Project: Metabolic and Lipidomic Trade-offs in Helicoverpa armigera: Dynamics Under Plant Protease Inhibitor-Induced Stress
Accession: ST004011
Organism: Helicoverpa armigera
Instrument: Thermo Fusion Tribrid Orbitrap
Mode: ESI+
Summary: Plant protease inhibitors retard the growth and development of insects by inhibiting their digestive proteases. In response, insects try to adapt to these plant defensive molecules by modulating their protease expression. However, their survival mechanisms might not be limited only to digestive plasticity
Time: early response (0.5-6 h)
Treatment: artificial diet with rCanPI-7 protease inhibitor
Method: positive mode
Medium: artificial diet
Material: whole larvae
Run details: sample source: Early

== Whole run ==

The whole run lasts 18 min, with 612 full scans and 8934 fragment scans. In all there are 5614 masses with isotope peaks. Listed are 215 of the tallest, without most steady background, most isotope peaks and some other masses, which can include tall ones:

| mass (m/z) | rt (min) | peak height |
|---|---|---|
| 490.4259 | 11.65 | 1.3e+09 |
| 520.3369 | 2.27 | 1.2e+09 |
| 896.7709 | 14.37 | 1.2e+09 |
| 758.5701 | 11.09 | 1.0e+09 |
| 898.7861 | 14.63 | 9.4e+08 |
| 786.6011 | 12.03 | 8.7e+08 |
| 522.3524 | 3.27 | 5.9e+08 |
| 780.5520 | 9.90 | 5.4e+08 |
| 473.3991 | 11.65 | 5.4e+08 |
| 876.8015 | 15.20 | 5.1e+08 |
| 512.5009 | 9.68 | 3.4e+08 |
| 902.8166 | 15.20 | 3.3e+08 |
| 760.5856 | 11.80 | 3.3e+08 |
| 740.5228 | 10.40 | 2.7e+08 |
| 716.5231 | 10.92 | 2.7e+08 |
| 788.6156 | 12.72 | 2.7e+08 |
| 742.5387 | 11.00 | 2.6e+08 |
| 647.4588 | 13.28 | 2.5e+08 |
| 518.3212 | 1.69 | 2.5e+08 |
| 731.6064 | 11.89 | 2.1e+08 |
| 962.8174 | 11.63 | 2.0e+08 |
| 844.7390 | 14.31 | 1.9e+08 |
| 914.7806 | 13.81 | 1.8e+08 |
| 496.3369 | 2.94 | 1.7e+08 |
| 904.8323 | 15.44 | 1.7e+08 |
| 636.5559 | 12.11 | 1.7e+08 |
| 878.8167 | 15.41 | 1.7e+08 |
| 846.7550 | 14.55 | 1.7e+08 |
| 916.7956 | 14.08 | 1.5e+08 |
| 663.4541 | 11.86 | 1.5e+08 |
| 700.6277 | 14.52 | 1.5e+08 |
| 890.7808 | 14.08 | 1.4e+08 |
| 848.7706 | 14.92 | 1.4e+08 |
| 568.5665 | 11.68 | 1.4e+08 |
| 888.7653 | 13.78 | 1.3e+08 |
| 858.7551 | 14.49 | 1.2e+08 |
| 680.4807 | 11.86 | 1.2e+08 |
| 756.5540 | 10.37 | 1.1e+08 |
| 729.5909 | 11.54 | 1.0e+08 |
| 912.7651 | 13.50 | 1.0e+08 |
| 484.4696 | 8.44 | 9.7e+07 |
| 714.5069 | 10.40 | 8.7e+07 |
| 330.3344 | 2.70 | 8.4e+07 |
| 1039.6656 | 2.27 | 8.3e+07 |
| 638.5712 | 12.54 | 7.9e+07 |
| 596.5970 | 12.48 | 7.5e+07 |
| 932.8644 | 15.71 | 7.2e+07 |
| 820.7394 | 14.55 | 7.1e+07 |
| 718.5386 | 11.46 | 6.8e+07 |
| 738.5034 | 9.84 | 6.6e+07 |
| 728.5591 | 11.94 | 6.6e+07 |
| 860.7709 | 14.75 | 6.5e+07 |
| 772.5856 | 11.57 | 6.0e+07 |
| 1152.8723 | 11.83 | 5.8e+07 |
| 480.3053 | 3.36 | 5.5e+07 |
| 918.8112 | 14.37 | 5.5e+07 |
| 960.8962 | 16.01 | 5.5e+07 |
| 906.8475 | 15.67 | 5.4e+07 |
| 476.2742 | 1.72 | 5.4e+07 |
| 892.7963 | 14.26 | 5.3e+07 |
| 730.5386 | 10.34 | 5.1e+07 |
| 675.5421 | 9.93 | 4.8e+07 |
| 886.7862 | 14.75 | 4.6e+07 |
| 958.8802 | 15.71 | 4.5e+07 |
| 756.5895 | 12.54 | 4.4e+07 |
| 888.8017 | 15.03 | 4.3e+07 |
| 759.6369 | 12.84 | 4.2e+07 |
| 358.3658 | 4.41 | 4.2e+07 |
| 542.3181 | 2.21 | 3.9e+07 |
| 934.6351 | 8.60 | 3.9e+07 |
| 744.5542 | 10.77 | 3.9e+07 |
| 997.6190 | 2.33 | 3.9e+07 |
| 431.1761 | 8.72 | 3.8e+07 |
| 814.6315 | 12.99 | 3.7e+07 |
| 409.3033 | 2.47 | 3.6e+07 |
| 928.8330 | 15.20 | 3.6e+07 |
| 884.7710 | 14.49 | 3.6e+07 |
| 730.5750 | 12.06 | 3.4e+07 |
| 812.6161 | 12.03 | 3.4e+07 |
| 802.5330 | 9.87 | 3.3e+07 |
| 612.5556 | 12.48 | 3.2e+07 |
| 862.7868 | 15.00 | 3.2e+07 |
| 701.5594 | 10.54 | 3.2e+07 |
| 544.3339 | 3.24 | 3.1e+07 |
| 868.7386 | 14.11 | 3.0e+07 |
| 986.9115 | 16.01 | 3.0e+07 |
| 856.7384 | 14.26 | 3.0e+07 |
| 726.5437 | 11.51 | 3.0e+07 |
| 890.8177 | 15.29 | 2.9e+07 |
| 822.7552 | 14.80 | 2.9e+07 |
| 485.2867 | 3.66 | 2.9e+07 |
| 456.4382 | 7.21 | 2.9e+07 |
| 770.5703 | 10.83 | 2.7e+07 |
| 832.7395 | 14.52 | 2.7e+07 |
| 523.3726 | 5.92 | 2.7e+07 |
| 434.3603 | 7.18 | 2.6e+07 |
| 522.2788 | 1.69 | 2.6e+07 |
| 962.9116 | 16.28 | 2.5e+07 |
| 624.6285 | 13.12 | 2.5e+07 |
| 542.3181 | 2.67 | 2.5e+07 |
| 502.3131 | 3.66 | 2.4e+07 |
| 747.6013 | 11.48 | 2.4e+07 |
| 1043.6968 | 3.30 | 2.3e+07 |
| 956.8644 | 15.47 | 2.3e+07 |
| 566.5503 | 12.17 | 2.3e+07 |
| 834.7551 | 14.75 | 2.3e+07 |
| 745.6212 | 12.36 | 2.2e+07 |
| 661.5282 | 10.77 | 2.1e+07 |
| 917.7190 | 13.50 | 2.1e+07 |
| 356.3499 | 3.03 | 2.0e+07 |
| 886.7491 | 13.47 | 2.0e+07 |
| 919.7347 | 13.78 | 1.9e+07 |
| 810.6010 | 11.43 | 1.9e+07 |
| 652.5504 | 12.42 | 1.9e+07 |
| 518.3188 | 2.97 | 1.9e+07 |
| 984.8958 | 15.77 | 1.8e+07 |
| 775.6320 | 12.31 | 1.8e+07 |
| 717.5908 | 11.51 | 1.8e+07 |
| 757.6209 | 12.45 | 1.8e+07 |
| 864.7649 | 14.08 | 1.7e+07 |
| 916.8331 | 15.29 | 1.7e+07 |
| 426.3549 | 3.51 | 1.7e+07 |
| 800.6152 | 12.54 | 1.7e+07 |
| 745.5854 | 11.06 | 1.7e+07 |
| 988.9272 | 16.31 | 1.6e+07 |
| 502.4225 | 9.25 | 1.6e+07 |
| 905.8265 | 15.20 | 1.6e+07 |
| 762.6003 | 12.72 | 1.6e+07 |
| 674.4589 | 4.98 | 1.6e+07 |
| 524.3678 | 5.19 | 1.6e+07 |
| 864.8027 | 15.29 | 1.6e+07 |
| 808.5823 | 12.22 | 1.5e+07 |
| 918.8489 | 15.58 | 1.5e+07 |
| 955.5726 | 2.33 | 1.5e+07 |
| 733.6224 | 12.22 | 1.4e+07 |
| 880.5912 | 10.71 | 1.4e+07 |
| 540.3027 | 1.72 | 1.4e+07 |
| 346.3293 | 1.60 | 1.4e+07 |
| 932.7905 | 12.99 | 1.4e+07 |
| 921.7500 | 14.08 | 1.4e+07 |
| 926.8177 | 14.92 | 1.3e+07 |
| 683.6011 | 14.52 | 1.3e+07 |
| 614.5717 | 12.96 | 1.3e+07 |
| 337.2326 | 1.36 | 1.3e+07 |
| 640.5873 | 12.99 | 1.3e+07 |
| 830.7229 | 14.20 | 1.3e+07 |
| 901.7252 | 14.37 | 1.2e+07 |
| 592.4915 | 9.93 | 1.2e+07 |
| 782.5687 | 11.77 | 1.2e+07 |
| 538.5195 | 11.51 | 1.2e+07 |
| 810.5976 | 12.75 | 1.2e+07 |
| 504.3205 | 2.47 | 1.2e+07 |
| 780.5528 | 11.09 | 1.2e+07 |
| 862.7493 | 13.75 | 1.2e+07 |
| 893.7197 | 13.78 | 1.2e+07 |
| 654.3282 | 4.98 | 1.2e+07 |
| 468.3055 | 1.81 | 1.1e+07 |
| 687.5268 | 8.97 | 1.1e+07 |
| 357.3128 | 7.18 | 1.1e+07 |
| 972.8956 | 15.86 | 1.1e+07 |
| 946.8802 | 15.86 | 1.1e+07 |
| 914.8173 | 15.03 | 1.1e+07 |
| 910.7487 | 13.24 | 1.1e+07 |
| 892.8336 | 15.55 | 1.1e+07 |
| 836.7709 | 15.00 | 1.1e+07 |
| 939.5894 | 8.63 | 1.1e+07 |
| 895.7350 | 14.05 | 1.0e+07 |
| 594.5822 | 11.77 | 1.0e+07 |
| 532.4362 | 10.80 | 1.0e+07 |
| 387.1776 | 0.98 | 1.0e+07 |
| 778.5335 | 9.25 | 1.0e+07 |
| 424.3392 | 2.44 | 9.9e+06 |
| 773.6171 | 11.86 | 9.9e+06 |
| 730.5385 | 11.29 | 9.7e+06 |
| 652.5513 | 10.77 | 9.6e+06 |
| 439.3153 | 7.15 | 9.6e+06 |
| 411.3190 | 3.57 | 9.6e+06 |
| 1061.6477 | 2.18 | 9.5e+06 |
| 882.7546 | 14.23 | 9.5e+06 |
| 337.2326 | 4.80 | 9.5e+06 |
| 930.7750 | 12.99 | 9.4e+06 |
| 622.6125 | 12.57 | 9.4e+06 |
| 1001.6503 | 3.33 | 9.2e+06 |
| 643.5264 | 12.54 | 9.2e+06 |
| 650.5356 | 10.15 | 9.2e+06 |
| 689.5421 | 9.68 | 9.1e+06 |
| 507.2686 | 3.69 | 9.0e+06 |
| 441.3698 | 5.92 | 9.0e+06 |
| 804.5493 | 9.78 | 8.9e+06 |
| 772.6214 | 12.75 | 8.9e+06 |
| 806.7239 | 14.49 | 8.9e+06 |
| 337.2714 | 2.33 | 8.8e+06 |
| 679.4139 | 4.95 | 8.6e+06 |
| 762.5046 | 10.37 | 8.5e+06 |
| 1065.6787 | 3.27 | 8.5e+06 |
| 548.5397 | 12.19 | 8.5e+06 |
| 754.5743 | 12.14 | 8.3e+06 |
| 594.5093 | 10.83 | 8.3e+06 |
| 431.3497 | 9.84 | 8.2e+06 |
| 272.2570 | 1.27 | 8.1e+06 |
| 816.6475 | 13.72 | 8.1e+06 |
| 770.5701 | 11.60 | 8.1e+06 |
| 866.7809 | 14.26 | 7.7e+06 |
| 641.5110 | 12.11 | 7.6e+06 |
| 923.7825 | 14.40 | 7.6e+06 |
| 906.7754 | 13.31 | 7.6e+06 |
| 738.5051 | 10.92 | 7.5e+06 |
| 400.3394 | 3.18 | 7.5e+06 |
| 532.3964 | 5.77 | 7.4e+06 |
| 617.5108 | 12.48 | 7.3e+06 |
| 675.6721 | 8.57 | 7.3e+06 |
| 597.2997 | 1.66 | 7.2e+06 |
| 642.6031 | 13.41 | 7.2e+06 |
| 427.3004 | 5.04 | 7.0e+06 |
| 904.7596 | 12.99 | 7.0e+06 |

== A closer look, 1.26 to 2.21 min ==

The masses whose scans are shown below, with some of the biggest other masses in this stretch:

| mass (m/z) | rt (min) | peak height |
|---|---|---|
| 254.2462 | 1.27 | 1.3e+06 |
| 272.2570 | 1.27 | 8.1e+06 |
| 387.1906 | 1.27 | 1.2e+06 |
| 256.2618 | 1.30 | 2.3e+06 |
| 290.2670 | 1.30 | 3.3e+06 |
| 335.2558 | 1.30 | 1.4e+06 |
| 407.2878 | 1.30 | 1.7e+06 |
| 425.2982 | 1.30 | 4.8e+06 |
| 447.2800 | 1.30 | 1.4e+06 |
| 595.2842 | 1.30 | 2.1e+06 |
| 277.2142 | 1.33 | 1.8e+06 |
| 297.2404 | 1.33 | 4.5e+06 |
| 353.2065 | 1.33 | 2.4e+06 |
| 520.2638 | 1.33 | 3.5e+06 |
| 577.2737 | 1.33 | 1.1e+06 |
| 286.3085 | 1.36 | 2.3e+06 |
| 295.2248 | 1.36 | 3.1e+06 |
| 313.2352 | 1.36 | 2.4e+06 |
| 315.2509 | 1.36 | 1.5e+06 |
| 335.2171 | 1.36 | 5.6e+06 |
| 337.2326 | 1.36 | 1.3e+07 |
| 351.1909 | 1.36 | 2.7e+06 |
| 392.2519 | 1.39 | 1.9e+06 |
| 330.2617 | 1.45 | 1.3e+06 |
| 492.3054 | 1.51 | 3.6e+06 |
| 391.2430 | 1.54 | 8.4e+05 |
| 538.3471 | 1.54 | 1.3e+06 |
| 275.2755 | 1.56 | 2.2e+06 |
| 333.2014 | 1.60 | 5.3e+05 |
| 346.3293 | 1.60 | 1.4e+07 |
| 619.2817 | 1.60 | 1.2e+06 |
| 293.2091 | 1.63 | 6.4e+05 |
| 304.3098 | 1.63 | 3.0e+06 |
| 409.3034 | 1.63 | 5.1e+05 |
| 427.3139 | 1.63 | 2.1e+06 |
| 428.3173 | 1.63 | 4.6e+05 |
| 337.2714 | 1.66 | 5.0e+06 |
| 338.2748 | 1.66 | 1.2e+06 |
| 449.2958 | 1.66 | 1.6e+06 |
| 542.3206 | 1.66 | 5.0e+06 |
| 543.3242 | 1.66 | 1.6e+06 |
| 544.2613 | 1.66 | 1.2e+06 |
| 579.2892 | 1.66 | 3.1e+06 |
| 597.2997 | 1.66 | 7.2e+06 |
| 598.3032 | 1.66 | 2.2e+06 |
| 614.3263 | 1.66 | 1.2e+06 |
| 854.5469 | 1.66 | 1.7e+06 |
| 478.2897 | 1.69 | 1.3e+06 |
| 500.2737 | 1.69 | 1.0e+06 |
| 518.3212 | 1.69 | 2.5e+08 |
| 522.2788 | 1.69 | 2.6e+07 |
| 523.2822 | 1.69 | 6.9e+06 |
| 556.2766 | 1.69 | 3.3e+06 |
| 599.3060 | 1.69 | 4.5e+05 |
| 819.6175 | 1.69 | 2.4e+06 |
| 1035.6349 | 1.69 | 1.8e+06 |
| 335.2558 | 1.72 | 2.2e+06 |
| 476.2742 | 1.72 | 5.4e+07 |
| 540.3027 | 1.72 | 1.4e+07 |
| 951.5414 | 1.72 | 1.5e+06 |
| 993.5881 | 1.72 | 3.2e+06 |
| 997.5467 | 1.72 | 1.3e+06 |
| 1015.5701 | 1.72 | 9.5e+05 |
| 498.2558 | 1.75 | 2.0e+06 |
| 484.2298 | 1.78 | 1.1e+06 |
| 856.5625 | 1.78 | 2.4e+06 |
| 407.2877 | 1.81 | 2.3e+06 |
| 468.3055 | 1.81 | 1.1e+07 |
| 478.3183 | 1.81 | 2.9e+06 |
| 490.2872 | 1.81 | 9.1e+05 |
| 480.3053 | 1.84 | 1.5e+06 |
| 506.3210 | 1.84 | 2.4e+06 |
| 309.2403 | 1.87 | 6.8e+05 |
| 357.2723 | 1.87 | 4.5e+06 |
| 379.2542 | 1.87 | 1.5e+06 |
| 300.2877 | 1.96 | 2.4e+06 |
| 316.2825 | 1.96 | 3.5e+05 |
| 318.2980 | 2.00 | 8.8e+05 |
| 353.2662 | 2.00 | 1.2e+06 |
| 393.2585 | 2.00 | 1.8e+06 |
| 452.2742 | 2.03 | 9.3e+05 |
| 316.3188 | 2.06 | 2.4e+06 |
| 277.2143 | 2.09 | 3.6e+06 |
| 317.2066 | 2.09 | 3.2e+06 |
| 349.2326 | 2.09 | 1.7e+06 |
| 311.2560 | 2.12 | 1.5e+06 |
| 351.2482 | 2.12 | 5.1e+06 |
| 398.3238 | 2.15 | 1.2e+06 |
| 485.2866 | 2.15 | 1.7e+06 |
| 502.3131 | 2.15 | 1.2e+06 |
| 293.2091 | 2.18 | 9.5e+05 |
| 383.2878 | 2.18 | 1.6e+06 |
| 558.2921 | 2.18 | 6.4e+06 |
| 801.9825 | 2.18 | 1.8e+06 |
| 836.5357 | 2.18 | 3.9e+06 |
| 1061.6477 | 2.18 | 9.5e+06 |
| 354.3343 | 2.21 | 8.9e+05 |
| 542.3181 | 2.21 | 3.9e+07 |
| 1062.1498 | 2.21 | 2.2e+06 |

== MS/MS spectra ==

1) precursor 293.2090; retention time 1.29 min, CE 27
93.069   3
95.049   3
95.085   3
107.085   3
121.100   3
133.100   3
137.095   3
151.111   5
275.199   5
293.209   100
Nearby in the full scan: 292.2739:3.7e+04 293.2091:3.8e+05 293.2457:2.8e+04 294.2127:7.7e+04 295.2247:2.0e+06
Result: Best ion formula, uncertain: C18H29O3+. Confidence 0.79.
Peak assignments:
93.069 = C7H9+
95.049 = C6H7O+
95.085 = C7H11+
107.085 = C8H11+
121.100 = C9H13+
133.100 = C10H13+
137.095 = C9H13O+
151.111 = C10H15O+
275.199 = C18H27O2+ (loss of H2O)
293.209 = C18H29O3+ precursor

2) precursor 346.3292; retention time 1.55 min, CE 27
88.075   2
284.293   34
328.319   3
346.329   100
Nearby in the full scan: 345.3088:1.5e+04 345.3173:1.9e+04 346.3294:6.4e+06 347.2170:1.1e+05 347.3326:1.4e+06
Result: [M+H]+ of C20H43NO3; a weak lead is 2-[2-(2-hydroxyethoxy)ethyl-tetradecylamino]ethanol, CCCCCCCCCCCCCCN(CCO)CCOCCO or something close to it. Confidence 0.65. Likely class: Organonitrogen compounds.
Peak assignments:
88.075 = C4H10NO+
284.293 = C18H38NO+ (loss of C2H6O2)
328.319 = C20H42NO2+ (loss of H2O)
346.329 = C20H44NO3+ precursor

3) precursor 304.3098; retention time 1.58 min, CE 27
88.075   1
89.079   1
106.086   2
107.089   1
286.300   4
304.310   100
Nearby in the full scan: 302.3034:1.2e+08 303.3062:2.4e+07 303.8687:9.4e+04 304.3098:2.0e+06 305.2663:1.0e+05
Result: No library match. No formula scored well. Low-mass fragments fit 88.075 C4H10NO+.

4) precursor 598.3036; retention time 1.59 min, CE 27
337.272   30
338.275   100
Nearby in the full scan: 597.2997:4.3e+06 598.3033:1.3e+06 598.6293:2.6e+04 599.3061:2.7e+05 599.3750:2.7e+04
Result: Composition C27H50O12P+; not identified further. The selected precursor is its M+1 isotope peak.

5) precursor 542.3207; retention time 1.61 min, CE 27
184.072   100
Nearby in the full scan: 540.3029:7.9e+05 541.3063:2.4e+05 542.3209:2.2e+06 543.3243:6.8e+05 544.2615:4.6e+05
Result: C28H49NO7P+; most likely C28H48NO7P as [M+H]+. No structure assigned. Confidence 0.91. Likely class: Glycerophospholipids. This scan alone may not settle the call.
Peak assignments:
184.072 = C5H15NO4P+

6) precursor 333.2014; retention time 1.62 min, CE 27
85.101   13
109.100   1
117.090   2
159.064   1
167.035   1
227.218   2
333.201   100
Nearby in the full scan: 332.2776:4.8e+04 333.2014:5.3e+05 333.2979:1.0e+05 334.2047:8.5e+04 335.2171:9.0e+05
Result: Best ion formula, uncertain: C18H30NaO4+. This ion alone may not settle the call. Confidence 0.66.
Peak assignments:
85.101 = C6H13+
109.100 = C8H13+
117.090 = C6H13O2+
159.064 = C7H11O4+
333.201 = C18H30NaO4+ precursor

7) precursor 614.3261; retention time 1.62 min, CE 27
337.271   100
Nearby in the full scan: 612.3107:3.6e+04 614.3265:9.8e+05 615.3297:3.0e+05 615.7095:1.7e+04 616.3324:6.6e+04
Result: Likely the lipid LPI 18:2 (C27H49O12P, [M+NH4]+). This ion alone may not settle the call. Confidence 0.80.
Peak assignments:
337.271 = C21H37O3+

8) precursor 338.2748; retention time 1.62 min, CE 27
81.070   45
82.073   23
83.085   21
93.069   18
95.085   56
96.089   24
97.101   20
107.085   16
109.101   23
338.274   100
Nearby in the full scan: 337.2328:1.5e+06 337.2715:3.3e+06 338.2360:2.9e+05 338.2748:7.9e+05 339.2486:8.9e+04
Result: Tentatively the lipid MG 18:2 (C21H38O4, [M+H-H2O]+). The selected precursor is its M+1 isotope peak. Confidence 0.66.

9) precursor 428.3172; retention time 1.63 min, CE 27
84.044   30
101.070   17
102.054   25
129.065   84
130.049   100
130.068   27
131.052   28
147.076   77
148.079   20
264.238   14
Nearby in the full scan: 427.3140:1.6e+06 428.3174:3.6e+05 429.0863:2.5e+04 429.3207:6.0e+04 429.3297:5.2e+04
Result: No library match. No formula scored well. Low-mass fragments fit 130.049 C5H8NO3+, 102.054 C4H8NO2+, 101.070 C4H9N2O+, 84.044 C4H6NO+. Commonly read as 84.044 (glutamate or glutamine fragment), though other structures fit.

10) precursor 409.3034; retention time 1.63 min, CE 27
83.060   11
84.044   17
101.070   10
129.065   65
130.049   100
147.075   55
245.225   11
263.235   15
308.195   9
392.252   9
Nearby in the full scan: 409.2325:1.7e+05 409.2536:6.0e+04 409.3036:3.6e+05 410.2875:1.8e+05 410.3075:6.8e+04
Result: C23H41N2O4+; most likely C23H40N2O4 as [M+H]+. No structure assigned. Confidence 0.89.
Peak assignments:
83.060 = C4H7N2+
84.044 = C4H6NO+
101.070 = C4H9N2O+
129.065 = C5H9N2O2+
130.049 = C5H8NO3+
147.075 = C5H11N2O3+
245.225 = C18H29+
263.235 = C18H31O+

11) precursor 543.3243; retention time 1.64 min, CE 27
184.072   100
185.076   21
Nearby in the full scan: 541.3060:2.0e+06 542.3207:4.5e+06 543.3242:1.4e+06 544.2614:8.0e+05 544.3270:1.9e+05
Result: Tentatively the lipid LPC 20:5 or its isomer PC O-20:5 (C28H48NO7P, [M+H]+). The selected precursor is its M+1 isotope peak. Confidence 0.60.

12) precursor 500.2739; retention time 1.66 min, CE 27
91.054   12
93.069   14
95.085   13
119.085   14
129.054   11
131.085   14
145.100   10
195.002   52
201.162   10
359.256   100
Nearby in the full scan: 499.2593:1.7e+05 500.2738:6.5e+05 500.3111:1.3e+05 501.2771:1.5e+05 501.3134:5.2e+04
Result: Composition C25H43NO7P+; not identified further. Confidence 0.93. Likely class: Glycerophospholipids. This scan alone may not settle the call.
Peak assignments:
91.054 = C7H7+
93.069 = C7H9+
95.085 = C7H11+
119.085 = C9H11+
129.054 = C6H9O3+
131.085 = C10H11+
145.100 = C11H13+
201.162 = C15H21+
359.256 = C23H35O3+

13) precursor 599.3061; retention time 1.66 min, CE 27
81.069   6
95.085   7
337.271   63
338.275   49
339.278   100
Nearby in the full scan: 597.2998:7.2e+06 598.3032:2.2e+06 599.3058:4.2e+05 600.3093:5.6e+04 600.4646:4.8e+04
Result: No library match. No formula scored well. Low-mass fragments fit 95.085 C7H11+, 81.069 C6H9+.

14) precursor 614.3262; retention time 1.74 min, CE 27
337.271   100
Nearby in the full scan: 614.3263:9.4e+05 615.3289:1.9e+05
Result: Tentatively the lipid LPI 18:2 (C27H49O12P, [M+NH4]+). This ion alone may not settle the call. Confidence 0.51.
Peak assignments:
337.271 = C21H37O3+

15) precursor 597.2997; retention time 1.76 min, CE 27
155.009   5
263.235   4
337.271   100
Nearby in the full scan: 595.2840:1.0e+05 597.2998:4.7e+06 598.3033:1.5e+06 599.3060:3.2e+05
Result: Elutes with scan 7, and together they fit one molecule, C27H49O12P, as [M+NH4]+ there and [M+H]+ here. Likely the lipid LPI 18:2 (C27H49O12P, [M+H]+). Confidence 0.73.
Peak assignments:
155.009 = C3H8O5P+
263.235 = C18H31O+
337.271 = C21H37O3+

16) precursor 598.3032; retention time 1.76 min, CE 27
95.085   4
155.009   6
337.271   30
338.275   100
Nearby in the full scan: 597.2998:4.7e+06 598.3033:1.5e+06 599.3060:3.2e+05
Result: Composition C27H50O12P+; not identified further. The selected precursor is its M+1 isotope peak.

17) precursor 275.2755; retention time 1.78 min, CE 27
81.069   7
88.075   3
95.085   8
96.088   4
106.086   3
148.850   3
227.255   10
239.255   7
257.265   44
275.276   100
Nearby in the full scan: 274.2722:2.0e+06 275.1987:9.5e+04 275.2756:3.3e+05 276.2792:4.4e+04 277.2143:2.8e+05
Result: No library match. No formula scored well.

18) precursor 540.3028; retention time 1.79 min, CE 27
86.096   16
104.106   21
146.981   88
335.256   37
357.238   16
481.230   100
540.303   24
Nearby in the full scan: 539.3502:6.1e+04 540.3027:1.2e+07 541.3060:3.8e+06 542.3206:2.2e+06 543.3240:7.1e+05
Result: Tentatively the lipid LPC 18:3 (C26H48NO7P, [M+Na]+). Confidence 0.63.
Peak assignments:
86.096 = C5H12N+
104.106 = C5H14NO+
146.981 = C2H5NaO4P+
481.230 = C23H39NaO7P+ (loss of C3H9N)
540.303 = C26H48NNaO7P+ precursor

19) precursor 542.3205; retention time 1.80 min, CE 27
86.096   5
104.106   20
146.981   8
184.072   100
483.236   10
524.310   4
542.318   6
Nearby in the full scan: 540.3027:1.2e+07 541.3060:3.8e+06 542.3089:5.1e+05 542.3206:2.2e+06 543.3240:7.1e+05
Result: Likely the lipid LPC 20:5 (C28H48NO7P, [M+H]+). Confidence 0.81.
Peak assignments:
86.096 = C5H12N+
104.106 = C5H14NO+
184.072 = C5H15NO4P+
524.310 = C28H47NO6P+ (loss of H2O)
542.318 = C28H49NO7P+ precursor

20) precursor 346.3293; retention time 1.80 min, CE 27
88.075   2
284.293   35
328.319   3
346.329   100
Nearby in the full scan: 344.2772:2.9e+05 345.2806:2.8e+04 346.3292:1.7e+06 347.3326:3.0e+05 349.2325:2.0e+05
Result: [M+H]+ of C20H43NO3; a weak lead is 2-[2-(2-hydroxyethoxy)ethyl-tetradecylamino]ethanol, CCCCCCCCCCCCCCN(CCO)CCOCCO or something close to it. Confidence 0.65.
Peak assignments:
88.075 = C4H10NO+
284.293 = C18H38NO+ (loss of C2H6O2)
328.319 = C20H42NO2+ (loss of H2O)
346.329 = C20H44NO3+ precursor

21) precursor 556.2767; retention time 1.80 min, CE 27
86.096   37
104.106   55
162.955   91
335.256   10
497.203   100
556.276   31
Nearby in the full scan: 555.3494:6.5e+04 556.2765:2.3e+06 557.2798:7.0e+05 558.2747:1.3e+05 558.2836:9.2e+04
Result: Comes out with scan 18, and the two masses fit one molecule, C26H48NO7P, as [M+Na]+ there and [M+K]+ here. Likely the lipid LPC 18:3 (C26H48NO7P, [M+K]+). This ion alone may not settle the call. Confidence 0.76.
Peak assignments:
86.096 = C5H12N+
104.106 = C5H14NO+
162.955 = C2H5KO4P+
335.256 = C21H35O3+
497.203 = C23H39KO7P+ (loss of C3H9N)
556.276 = C26H48KNO7P+ precursor

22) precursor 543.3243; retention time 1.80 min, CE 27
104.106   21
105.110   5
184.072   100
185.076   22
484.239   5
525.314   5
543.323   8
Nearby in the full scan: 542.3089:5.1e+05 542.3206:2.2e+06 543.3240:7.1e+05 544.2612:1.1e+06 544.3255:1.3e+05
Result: Likely the lipid LPC 20:5 (C28H48NO7P, [M+H]+). The selected precursor is its M+1 isotope peak. Confidence 0.73.

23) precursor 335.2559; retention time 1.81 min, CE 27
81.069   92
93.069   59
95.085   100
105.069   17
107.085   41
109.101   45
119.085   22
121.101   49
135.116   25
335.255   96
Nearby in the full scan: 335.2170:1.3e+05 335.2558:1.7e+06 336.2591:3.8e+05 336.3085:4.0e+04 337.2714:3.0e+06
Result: Appears at about the same time as scan 21, whose fragments include this mass, so it may be a piece formed before the scan. Going by this scan only: Tentatively the lipid MG 18:3 (C21H36O4, [M+H-H2O]+). Confidence 0.69.
Peak assignments:
81.069 = C6H9+
93.069 = C7H9+
95.085 = C7H11+
105.069 = C8H9+
107.085 = C8H11+
109.101 = C8H13+
119.085 = C9H11+
121.101 = C9H13+
135.116 = C10H15+
335.255 = C21H35O3+ precursor

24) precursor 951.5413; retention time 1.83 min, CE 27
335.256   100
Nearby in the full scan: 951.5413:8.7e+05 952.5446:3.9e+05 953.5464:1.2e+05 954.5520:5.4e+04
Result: Likely the lipid LPE 18:3 (C23H42NO7P, [2M+H]+). This ion alone may not settle the call. Confidence 0.88.
Peak assignments:
335.256 = C21H35O3+

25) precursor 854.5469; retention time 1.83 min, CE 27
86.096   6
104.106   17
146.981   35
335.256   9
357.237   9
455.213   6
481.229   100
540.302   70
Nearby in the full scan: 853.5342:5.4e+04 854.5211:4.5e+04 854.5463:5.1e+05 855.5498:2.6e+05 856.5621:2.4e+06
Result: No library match. No formula scored well. Low-mass fragments fit 104.106 C5H14NO+, 86.096 C5H12N+. Commonly read as 104.106 (choline), though other structures fit.

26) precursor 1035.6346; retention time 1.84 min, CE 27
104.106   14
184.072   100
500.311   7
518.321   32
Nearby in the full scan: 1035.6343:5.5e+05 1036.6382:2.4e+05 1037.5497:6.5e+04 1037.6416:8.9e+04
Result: Elutes with scan 21, and the two masses fit one molecule, C26H48NO7P, as [M+K]+ there and [2M+H]+ here. Likely the lipid LPC 18:3 (C26H48NO7P, [2M+H]+). This ion alone may not settle the call. Confidence 0.77.
Peak assignments:
104.106 = C5H14NO+
184.072 = C5H15NO4P+

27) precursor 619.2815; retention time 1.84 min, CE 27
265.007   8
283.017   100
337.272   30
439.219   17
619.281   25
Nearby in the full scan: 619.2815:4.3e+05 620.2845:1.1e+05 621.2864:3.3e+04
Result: This mass peaks at the same time as that of scan 7, and together they fit one molecule, C27H49O12P, as [M+NH4]+ there and [M+Na]+ here. Tentatively the lipid LPI 18:2 (C27H49O12P, [M+Na]+). Confidence 0.63.
Peak assignments:
265.007 = C6H11NaO8P+
283.017 = C6H13NaO9P+
439.219 = C21H37NaO6P+
619.281 = C27H49NaO12P+ precursor

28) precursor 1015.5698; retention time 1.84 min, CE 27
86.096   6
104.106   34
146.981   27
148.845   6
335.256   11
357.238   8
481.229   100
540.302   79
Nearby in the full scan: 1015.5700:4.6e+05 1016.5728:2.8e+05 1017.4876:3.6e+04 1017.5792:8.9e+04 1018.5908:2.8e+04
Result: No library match. No formula scored well. Low-mass fragments fit 104.106 C5H14NO+, 86.096 C5H12N+. Commonly read as 104.106 (choline), though other structures fit.

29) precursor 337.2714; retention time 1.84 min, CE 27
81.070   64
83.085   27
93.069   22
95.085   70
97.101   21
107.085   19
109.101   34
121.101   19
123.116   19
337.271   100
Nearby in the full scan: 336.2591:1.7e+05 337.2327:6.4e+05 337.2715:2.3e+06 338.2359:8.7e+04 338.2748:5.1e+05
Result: Tentatively the lipid MG 18:2 (C21H38O4, [M+H-H2O]+). Confidence 0.50.
Peak assignments:
81.070 = C6H9+
83.085 = C6H11+
93.069 = C7H9+
95.085 = C7H11+
97.101 = C7H13+
107.085 = C8H11+
109.101 = C8H13+
121.101 = C9H13+
123.116 = C9H15+
337.271 = C21H37O3+ precursor

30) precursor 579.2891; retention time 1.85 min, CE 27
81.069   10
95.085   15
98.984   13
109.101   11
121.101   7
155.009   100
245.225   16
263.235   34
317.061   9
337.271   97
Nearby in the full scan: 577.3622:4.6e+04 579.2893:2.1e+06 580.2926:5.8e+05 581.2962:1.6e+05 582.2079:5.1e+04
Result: Tentatively the lipid LPI 18:2 (C27H49O12P, [M+H-H2O]+). This ion alone may not settle the call. Confidence 0.62.
Peak assignments:
81.069 = C6H9+
95.085 = C7H11+
98.984 = H4O4P+
109.101 = C8H13+
121.101 = C9H13+
155.009 = C3H8O5P+
245.225 = C18H29+
263.235 = C18H31O+
317.061 = C9H18O10P+
337.271 = C21H37O3+

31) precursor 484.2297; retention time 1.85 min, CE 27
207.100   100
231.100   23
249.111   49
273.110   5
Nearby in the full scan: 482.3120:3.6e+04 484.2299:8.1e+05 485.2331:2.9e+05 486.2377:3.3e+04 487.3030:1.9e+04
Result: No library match. Tentative formulas, best first: C20H39NO10P+, score 0.41; C25H35NNaO7+, score 0.10.

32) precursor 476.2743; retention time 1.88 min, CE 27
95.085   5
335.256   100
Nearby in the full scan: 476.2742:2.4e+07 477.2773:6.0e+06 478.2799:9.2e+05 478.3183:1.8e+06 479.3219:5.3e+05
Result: Appears at about the same time as scan 24, and the two masses fit one molecule, C23H42NO7P, as [2M+H]+ there and [M+H]+ here. Fragments are those of a lysophosphatidylethanolamine. Mass fits LPE 18:3, C23H42NO7P, as [M+H]+.
Peak assignments:
95.085 = C7H11+
335.256 = C21H35O3+

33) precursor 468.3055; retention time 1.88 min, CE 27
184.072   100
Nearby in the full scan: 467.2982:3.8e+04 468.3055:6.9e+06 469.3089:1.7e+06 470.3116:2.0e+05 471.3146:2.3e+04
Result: Lipid: LPC 14:0 (C22H46NO7P, [M+H]+).
Peak assignments:
184.072 = C5H15NO4P+

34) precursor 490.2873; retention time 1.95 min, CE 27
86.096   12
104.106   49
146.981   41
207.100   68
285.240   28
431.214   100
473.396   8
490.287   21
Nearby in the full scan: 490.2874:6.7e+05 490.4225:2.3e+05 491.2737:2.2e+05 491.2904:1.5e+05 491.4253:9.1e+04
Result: Elutes with scan 33, and the two masses fit one molecule, C22H46NO7P, as [M+H]+ there and [M+Na]+ here. Lipid LPC 14:0 (C22H46NO7P, [M+Na]+); chains and positions are not fixed. Confidence 0.94.
Peak assignments:
86.096 = C5H12N+
104.106 = C5H14NO+
146.981 = C2H5NaO4P+
207.100 = C12H15O3+
285.240 = C17H33O3+
431.214 = C19H37NaO7P+ (loss of C3H9N)
490.287 = C22H46NNaO7P+ precursor

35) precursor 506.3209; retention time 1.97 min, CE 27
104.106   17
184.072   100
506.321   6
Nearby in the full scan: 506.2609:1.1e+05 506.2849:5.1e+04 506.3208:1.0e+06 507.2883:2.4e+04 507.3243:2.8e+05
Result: [M+H]+ of LPC 17:2, C25H48NO7P (rule-based lipid annotation).
Peak assignments:
104.106 = C5H14NO+
184.072 = C5H15NO4P+
506.321 = C25H49NO7P+ precursor

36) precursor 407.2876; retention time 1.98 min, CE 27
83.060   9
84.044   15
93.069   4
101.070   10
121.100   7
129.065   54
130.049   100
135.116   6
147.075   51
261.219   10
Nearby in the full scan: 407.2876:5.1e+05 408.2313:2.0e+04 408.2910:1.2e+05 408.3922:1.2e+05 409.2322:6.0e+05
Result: FA 18:3 amide of glutamine, C23H38N2O4, [M+H]+ (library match).
Peak assignments:
83.060 = C4H7N2+
84.044 = C4H6NO+
93.069 = C7H9+
101.070 = C4H9N2O+
121.100 = C9H13+
129.065 = C5H9N2O2+
130.049 = C5H8NO3+
135.116 = C10H15+
147.075 = C5H11N2O3+
261.219 = C18H29O+

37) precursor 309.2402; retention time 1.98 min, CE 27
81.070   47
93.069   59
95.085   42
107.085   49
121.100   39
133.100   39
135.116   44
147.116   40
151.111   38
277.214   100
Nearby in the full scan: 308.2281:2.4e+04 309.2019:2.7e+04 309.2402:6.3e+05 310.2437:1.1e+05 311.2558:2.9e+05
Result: Composition C19H33O3+; not identified further. Confidence 1.00. Likely class: Fatty Acyls.
Peak assignments:
81.070 = C6H9+
93.069 = C7H9+
95.085 = C7H11+
107.085 = C8H11+
121.100 = C9H13+
133.100 = C10H13+
135.116 = C10H15+
147.116 = C11H15+
151.111 = C10H15O+
277.214 = C18H29O2+ (loss of CH4O)

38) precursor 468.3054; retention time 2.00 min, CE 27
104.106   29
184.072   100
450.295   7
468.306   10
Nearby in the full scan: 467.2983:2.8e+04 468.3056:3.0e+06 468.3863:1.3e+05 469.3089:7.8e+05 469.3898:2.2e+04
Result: Composition C22H47NO7P+; not identified further. Confidence 1.00.
Peak assignments:
104.106 = C5H14NO+
184.072 = C5H15NO4P+
450.295 = C22H45NO6P+ (loss of H2O)
468.306 = C22H47NO7P+ precursor

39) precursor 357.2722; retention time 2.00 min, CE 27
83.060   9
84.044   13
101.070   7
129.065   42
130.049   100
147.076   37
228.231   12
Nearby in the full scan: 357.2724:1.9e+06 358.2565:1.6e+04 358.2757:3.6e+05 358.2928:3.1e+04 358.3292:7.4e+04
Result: Gln-C14:0, C19H36N2O4, [M+H]+, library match (level 2). SMILES C(=O)(O)C(CCC(N)=O)NC(=O)CCCCCCCCCCCCC Chain, branch and double-bond positions are not determined.
Peak assignments:
83.060 = C4H7N2+
84.044 = C4H6NO+
101.070 = C4H9N2O+
129.065 = C5H9N2O2+
130.049 = C5H8NO3+
147.076 = C5H11N2O3+
228.231 = C14H30NO+

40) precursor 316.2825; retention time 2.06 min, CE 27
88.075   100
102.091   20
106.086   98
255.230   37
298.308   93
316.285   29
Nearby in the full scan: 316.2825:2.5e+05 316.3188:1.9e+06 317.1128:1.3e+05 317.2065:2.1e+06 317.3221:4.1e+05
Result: C18H38NO3+; most likely C18H37NO3 as [M+H]+. No structure assigned. Confidence 0.77. The spectrum may be mixed.
Peak assignments:
88.075 = C4H10NO+
102.091 = C5H12NO+
106.086 = C4H12NO2+
255.230 = C16H31O2+ (loss of C2H7NO)
316.285 = C18H38NO3+ precursor
Structure candidates for C18H37NO3 [M+H]+, most likely first:
N,N-bis(2-hydroxyethyl)tetradecanamide, CCCCCCCCCCCCCC(=O)N(CCO)CCO, p=50%
not listed, p=50%

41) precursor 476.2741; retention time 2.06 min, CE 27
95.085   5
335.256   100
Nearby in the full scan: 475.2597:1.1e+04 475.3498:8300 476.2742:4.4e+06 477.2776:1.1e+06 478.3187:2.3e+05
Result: This mass peaks at the same time as that of scan 24, and together they fit one molecule, C23H42NO7P, as [2M+H]+ there and [M+H]+ here. [M+H]+ of LPE 18:3, C23H42NO7P (rule-based lipid annotation).
Peak assignments:
95.085 = C7H11+
335.256 = C21H35O3+

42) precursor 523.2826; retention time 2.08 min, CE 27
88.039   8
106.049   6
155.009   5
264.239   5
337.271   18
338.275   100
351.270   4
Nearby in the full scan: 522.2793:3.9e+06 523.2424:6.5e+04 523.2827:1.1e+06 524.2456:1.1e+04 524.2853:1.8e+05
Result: C28H36FN6O3+ fits the precursor's mass; [M+H]+ of C28H35FN6O3. Structure not assigned.
Peak assignments:
88.039 = C3H6NO2+
106.049 = C3H8NO3+

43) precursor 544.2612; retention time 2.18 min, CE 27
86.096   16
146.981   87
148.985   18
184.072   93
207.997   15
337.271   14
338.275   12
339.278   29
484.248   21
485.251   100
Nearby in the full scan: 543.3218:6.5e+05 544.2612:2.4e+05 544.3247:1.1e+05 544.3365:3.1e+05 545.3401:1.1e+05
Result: Best ion formula, uncertain: C24H44NNaO9P+. This ion alone may not settle the call. Confidence 0.60. The spectrum may be mixed.
Peak assignments:
86.096 = C5H12N+
146.981 = C2H5NaO4P+
207.997 = C3H8NNaO6P+

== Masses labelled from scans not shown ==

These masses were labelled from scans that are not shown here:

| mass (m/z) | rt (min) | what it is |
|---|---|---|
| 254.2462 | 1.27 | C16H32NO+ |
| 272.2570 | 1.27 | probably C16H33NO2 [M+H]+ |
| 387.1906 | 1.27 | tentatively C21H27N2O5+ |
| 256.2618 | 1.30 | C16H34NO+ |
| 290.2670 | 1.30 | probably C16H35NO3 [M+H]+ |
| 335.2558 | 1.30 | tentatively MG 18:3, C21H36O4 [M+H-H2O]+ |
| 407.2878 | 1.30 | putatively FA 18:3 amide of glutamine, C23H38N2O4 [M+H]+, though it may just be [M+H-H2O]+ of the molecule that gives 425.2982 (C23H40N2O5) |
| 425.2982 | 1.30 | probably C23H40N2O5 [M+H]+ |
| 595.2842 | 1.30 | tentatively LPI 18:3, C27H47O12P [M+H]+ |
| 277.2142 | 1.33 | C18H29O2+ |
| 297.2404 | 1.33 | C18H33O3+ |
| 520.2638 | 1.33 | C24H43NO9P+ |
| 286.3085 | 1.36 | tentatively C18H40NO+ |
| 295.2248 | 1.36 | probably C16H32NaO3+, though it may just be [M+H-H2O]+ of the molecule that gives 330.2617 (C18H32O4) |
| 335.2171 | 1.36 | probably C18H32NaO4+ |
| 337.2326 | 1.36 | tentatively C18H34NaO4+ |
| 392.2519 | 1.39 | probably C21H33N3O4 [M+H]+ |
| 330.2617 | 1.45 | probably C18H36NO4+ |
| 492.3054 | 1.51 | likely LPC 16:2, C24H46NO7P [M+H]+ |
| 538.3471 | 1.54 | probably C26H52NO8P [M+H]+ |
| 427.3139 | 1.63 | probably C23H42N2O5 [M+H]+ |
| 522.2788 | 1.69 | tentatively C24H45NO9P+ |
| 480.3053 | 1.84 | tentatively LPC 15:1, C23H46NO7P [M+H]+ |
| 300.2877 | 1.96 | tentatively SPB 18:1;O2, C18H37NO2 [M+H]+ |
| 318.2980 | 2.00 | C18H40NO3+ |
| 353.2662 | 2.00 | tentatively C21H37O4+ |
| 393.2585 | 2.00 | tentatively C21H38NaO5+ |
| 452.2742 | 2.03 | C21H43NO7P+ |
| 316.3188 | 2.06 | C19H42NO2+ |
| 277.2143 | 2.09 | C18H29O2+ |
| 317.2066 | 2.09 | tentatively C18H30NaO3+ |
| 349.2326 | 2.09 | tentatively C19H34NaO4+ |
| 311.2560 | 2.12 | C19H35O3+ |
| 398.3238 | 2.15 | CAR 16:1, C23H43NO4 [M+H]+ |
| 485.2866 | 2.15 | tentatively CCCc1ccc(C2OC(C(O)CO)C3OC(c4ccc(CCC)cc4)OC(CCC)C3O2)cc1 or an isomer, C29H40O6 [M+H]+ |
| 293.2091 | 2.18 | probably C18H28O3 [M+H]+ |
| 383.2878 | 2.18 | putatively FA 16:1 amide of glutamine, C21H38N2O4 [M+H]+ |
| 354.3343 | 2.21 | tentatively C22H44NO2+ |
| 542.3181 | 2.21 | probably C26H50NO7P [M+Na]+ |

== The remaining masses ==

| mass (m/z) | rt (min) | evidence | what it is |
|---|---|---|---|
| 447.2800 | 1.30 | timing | probably [M+Na]+ of the molecule that gives 425.2982 (C23H40N2O5) |
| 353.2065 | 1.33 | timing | probably [M+K]+ of the molecule that gives 337.2326 (tentatively C18H34O4) |
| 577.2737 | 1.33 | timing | probably [M+H-H2O]+ of the molecule that gives 595.2842 (tentatively LPI 18:3) |
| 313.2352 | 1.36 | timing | probably [M+H]+ of the molecule that gives 335.2171 (C18H32O4) |
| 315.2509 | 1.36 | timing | probably [M+H]+ of the molecule that gives 337.2326 (tentatively C18H34O4) |
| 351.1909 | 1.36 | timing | probably [M+K]+ of the molecule that gives 335.2171 (C18H32O4) |
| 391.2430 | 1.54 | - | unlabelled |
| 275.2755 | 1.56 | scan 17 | unlabelled |
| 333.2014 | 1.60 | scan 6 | tentatively C18H30NaO4+ |
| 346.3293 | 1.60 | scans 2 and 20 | tentatively 2-[2-(2-hydroxyethoxy)ethyl-tetradecylamino]ethanol or an isomer, C20H43NO3 [M+H]+, usually a lab contaminant |
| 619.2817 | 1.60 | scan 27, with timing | probably [M+Na]+ of the molecule that gives 597.2997 (likely LPI 18:2) |
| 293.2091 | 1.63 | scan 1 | tentatively C18H29O3+ |
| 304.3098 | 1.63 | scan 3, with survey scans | probably an isotope peak of 302.3034 |
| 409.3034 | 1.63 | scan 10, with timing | probably [M+H-H2O]+ of the molecule that gives 427.3139 (C23H42N2O5) |
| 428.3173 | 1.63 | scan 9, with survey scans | probably an isotope peak of 427.3139 |
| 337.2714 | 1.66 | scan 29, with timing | tentatively MG 18:2, C21H38O4 [M+H-H2O]+, though it may just be an in-source fragment of the molecule that gives 597.2997 (likely LPI 18:2) |
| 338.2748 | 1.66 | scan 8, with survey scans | probably an isotope peak of 337.2714 |
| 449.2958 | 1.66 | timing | probably [M+Na]+ of the molecule that gives 427.3139 (C23H42N2O5) |
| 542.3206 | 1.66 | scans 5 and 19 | likely LPC 20:5, C28H48NO7P [M+H]+ |
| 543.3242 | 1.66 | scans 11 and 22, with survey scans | probably an isotope peak of 542.3206 |
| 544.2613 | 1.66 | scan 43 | tentatively C24H44NNaO9P+ (the spectrum may be mixed) |
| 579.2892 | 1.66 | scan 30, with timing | probably [M+H-H2O]+ of the molecule that gives 597.2997 (likely LPI 18:2) |
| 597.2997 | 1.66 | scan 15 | likely LPI 18:2, C27H49O12P [M+H]+ |
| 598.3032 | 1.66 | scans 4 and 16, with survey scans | probably an isotope peak of 597.2997 |
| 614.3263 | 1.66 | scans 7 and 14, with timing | probably [M+NH4]+ of the molecule that gives 597.2997 (likely LPI 18:2) |
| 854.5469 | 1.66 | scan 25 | unlabelled |
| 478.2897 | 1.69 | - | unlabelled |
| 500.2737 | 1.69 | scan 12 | probably C25H43NO7P+ |
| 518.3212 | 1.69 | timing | probably [M+H]+ of the molecule that gives 556.2766 (likely LPC 18:3) |
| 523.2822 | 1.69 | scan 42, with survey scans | probably an isotope peak of 522.2788, and not the ion that its scan alone suggests |
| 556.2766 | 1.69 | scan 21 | likely LPC 18:3, C26H48NO7P [M+K]+ |
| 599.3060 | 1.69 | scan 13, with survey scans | probably an isotope peak of 597.2997 |
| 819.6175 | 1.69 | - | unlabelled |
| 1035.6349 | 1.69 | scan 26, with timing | probably [2M+H]+ of the molecule that gives 556.2766 (likely LPC 18:3) |
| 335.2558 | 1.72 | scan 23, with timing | tentatively MG 18:3, C21H36O4 [M+H-H2O]+, though it may just be an in-source fragment of the molecule that gives 476.2742 (LPE 18:3) |
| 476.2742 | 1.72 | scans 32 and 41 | LPE 18:3, C23H42NO7P [M+H]+ |
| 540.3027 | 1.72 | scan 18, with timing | probably [M+Na]+ of the molecule that gives 556.2766 (likely LPC 18:3) |
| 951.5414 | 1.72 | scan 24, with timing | probably [2M+H]+ of the molecule that gives 476.2742 (LPE 18:3) |
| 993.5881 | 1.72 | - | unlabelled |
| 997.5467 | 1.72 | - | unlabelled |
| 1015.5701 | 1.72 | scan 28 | unlabelled |
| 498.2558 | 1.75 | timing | probably [M+Na]+ of the molecule that gives 476.2742 (LPE 18:3) |
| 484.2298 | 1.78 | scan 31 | unlabelled |
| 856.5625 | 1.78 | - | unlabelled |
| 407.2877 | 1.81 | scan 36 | putatively FA 18:3 amide of glutamine, C23H38N2O4 [M+H]+ |
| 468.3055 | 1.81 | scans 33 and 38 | LPC 14:0, C22H46NO7P [M+H]+ |
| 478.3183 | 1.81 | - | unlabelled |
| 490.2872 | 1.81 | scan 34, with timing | probably [M+Na]+ of the molecule that gives 468.3055 (LPC 14:0) |
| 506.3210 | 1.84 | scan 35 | LPC 17:2, C25H48NO7P [M+H]+ |
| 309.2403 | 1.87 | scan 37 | C19H33O3+ |
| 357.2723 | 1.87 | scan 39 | putatively Gln-C14:0 or an isomer, C19H36N2O4 [M+H]+ |
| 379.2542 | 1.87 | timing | probably [M+Na]+ of the molecule that gives 357.2723 (putatively Gln-C14:0 or an isomer) |
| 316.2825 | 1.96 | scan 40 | probably C18H37NO3 [M+H]+ (the spectrum may be mixed) |
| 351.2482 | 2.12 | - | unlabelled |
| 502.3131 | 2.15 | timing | probably [M+NH4]+ of the molecule that gives 485.2866 (C29H40O6) |
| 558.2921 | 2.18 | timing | probably [M+K]+ of the molecule that gives 542.3181 (C26H50NO7P) |
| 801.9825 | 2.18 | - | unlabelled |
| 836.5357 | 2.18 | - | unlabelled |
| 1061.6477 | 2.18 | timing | probably [2M+Na]+ of the molecule that gives 542.3181 (C26H50NO7P) |
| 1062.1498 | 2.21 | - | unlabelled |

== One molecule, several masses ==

- At 1.30 min, 2 masses probably come from one molecule, tentatively LPI 18:3 (C27H47O12P): 595.2842 [M+H]+ and 577.2737 [M+H-H2O]+.
- At 1.30 min, 2 masses probably come from one molecule, C23H40N2O5: 425.2982 [M+H]+ and 447.2800 [M+Na]+.
- At 1.36 min, 3 masses probably come from one molecule, C18H34O4: 337.2326 [M+Na]+, 315.2509 [M+H]+ and 353.2065 [M+K]+.
- At 1.36 min, 3 masses probably come from one molecule, C18H32O4: 335.2171 [M+Na]+, 313.2352 [M+H]+ and 351.1909 [M+K]+.
- At 1.63 min, 3 masses probably come from one molecule, C23H42N2O5: 427.3139 [M+H]+, 449.2958 [M+Na]+ and 409.3034 [M+H-H2O]+.
- At 1.66 min, 4 masses probably come from one molecule, likely LPI 18:2 (C27H49O12P): 597.2997 [M+H]+, 619.2817 [M+Na]+, 614.3263 [M+NH4]+ and 579.2892 [M+H-H2O]+.
- At 1.69 min, 4 masses probably come from one molecule, likely LPC 18:3 (C26H48NO7P): 556.2766 [M+K]+, 518.3212 [M+H]+, 540.3027 [M+Na]+ and 1035.6349 [2M+H]+.
- At 1.72 min, 3 masses probably come from one molecule, LPE 18:3 (C23H42NO7P): 476.2742 [M+H]+, 498.2558 [M+Na]+ and 951.5414 [2M+H]+.
- At 1.81 min, 2 masses probably come from one molecule, LPC 14:0 (C22H46NO7P): 468.3055 [M+H]+ and 490.2872 [M+Na]+.
- At 1.87 min, 2 masses probably come from one molecule, putatively Gln-C14:0 or an isomer (C19H36N2O4): 357.2723 [M+H]+ and 379.2542 [M+Na]+.
- At 2.15 min, 2 masses probably come from one molecule, tentatively CCCc1ccc(C2OC(C(O)CO)C3OC(c4ccc(CCC)cc4)OC(CCC)C3O2)cc1 or an isomer (C29H40O6): 485.2866 [M+H]+ and 502.3131 [M+NH4]+.
- At 2.21 min, 3 masses probably come from one molecule, C26H50NO7P: 542.3181 [M+Na]+, 558.2921 [M+K]+ and 1061.6477 [2M+Na]+.